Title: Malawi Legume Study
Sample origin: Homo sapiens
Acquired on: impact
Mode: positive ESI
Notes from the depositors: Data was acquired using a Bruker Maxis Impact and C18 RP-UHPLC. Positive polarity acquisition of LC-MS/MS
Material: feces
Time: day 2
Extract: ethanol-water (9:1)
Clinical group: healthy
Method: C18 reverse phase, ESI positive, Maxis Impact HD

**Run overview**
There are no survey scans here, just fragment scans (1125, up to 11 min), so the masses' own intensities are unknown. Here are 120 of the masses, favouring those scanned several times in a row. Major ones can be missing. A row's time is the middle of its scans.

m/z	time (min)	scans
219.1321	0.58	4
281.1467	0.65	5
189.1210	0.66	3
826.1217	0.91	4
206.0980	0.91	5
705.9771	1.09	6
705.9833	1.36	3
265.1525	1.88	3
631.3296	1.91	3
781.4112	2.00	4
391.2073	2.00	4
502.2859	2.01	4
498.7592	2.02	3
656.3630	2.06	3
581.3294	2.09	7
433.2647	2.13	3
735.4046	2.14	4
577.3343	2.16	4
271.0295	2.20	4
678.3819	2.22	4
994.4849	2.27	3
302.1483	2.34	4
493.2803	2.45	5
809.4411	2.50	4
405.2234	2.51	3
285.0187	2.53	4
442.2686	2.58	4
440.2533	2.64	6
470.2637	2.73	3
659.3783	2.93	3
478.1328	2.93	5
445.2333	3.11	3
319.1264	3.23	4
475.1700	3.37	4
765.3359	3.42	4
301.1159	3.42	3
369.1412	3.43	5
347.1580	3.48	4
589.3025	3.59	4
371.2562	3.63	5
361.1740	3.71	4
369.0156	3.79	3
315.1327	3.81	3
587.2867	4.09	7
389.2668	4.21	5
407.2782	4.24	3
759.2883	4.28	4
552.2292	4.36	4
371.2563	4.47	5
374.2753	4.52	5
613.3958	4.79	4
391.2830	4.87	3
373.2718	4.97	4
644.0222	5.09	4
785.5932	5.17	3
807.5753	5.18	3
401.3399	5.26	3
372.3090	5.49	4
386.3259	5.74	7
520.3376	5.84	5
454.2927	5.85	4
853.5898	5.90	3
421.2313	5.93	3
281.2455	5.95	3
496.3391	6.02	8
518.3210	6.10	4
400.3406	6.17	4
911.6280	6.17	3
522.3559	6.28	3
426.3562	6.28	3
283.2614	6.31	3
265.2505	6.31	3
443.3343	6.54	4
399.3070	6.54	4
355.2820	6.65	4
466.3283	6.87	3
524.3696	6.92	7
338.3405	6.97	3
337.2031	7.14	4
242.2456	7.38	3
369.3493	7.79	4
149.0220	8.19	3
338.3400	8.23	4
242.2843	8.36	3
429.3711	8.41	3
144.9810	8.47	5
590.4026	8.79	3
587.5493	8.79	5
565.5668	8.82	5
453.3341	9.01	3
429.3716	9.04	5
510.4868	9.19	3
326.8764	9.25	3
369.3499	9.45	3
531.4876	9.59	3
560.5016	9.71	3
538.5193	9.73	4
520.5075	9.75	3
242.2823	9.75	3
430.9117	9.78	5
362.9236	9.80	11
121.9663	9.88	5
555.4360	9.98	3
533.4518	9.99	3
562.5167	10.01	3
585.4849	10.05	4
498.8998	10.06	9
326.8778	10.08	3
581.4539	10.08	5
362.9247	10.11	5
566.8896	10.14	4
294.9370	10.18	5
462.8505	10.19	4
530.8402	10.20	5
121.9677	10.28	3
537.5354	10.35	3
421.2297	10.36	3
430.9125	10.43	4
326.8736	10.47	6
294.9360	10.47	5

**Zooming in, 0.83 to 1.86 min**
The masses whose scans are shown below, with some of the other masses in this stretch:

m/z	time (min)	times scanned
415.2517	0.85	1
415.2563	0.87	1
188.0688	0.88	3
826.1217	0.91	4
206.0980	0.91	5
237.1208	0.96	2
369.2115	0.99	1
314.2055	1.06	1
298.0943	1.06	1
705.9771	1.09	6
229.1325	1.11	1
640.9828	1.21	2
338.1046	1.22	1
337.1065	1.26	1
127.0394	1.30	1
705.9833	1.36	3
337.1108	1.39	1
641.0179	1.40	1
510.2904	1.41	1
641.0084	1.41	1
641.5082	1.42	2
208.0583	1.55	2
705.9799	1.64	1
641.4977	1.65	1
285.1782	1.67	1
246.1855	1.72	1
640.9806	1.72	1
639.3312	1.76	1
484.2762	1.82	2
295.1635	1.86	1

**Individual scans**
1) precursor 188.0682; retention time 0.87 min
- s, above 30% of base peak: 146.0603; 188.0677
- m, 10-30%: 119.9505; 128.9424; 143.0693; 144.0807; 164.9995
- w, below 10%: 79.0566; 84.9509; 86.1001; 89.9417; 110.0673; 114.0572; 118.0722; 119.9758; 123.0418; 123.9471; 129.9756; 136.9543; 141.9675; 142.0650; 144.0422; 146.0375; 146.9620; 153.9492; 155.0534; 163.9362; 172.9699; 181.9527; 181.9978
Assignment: Best ion formula, uncertain: C9H11NNaO2+. A better scan would help confirm this.

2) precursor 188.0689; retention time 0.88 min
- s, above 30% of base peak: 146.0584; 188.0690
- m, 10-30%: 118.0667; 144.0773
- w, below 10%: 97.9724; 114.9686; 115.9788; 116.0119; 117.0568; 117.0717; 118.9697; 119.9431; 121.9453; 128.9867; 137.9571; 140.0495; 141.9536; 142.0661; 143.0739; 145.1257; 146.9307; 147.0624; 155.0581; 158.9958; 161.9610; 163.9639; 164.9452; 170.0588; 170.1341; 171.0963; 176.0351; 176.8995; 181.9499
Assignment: Losses from the precursor: H2O to 170.0588, C2H2O to 146.0584. C9H11NNaO2+; most likely C9H11NO2 as [M+Na]+. No structure assigned. A better scan would help confirm this.

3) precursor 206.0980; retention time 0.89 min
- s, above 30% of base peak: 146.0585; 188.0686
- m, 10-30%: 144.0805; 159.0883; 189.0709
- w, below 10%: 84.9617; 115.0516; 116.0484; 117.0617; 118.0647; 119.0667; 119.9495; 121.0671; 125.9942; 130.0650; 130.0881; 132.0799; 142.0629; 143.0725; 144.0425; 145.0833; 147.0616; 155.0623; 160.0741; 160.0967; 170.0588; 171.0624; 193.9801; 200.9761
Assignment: Best ion formula, uncertain: C15H12N+. Possibly formed in the source. Some main peaks are unassigned, so the spectrum may be mixed.

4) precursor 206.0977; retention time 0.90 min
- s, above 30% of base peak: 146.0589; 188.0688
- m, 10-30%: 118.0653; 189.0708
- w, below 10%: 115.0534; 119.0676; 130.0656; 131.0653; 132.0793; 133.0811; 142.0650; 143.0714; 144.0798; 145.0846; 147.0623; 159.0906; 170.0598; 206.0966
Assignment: Best ion formula, uncertain: C15H12N+. Possibly formed in the source. Some main peaks are unassigned, so the spectrum may be mixed.

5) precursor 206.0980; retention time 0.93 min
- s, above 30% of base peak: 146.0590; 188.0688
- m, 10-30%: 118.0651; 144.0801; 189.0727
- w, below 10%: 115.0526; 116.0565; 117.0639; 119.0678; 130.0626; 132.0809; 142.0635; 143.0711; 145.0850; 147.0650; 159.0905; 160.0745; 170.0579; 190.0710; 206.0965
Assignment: Best ion formula, uncertain: C15H12N+. Possibly formed in the source. Some main peaks are unassigned, so the spectrum may be mixed.

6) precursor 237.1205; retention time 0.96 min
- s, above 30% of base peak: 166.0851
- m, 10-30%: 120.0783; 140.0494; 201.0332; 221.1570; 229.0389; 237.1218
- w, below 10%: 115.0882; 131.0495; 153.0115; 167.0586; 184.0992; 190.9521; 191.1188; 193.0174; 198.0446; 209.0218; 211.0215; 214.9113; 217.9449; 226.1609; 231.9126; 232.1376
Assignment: Best ion formula, uncertain: C10H18N2NaO3+. Class: Carboxylic acids and derivatives. A better scan would help confirm this.

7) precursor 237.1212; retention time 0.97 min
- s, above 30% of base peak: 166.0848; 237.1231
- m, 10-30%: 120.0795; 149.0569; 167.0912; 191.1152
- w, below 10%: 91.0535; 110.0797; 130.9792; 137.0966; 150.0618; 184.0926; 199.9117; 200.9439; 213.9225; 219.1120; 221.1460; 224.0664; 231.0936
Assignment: Losses from the precursor: CH2O2 to 191.1152. C10H18N2NaO3+; most likely C10H18N2O3 as [M+Na]+. No structure assigned. Class: Carboxylic acids and derivatives.

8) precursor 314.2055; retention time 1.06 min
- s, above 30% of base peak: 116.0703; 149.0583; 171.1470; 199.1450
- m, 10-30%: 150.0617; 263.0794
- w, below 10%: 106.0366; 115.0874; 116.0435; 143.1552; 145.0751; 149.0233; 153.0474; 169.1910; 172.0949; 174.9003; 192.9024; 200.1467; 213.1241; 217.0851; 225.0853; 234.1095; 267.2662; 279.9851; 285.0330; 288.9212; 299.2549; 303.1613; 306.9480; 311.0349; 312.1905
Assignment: Small ions: 143.1552 C8H19N2+, 116.0703 C5H10NO2+.

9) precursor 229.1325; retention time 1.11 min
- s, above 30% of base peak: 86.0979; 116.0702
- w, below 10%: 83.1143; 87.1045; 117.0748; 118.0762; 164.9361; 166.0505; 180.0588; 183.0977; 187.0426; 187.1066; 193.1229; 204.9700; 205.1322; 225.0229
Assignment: Best ion formula, uncertain: C12H18N2NaO+. Another ion of the same compound would help confirm this.

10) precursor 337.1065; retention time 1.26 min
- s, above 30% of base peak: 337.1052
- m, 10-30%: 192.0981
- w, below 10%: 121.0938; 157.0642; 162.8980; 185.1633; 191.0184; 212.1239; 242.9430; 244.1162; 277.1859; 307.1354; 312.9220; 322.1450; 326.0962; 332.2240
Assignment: Composition C18H18NaO5+; not identified further. Another ion of the same compound would help confirm this.

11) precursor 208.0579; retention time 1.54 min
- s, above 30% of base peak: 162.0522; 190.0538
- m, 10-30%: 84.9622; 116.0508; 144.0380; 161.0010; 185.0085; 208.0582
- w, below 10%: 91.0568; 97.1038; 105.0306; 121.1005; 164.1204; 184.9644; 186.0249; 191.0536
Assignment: Losses from the precursor: CH2O2 to 162.0522.

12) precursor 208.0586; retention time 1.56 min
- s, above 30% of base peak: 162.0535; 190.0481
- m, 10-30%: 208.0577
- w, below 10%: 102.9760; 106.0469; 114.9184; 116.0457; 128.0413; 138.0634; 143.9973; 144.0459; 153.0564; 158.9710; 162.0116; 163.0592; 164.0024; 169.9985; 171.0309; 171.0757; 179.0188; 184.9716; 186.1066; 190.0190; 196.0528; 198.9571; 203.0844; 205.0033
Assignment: Losses from the precursor: H2O to 190.0481, CH2O2 to 162.0535.

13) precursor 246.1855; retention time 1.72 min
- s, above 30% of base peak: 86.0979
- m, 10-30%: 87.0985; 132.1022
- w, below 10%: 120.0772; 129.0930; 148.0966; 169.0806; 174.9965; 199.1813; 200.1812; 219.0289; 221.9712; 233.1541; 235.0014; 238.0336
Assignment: Best ion formula, uncertain: C16H24NO+.

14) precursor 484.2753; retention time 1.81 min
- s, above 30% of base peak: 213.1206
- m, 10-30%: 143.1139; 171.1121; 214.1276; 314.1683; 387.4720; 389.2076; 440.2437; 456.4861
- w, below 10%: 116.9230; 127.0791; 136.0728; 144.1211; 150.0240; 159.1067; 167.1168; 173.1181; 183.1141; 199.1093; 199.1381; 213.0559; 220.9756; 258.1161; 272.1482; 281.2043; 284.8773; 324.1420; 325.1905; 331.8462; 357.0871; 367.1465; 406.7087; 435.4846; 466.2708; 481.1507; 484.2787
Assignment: C22H38N5O7+; most likely C22H37N5O7 as [M+H]+. No structure assigned. A better scan would help confirm this.

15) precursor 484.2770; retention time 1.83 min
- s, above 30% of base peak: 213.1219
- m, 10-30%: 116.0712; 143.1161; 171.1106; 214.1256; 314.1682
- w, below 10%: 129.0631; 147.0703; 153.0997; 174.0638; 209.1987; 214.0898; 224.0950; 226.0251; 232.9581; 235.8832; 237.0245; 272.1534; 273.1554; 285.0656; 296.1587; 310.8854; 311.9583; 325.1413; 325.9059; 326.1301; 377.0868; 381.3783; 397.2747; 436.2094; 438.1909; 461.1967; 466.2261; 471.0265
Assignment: C22H38N5O7+; most likely C22H37N5O7 as [M+H]+. No structure assigned.

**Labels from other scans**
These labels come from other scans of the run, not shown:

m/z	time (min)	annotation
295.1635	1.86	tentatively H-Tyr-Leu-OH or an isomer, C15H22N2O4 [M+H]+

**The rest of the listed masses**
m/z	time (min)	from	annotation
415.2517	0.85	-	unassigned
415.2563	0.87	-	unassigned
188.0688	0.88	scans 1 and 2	probably C9H11NO2 [M+Na]+
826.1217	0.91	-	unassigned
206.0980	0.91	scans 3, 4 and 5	tentatively C15H12N+ (the spectrum may be mixed)
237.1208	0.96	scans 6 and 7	probably C10H18N2O3 [M+Na]+
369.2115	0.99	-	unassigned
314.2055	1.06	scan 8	unassigned
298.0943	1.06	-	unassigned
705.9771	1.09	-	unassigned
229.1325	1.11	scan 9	tentatively C12H18N2NaO+
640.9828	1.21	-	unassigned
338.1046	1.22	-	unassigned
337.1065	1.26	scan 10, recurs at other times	probably C18H18NaO5+ (perhaps background, or a peak's tail)
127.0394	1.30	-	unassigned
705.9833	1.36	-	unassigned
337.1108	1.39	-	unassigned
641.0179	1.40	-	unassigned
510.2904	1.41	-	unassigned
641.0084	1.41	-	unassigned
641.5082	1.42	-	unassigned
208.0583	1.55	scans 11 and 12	unassigned
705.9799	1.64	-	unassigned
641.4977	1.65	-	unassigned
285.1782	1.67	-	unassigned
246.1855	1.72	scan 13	tentatively C16H24NO+
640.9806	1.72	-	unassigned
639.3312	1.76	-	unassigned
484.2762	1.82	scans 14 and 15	probably C22H37N5O7 [M+H]+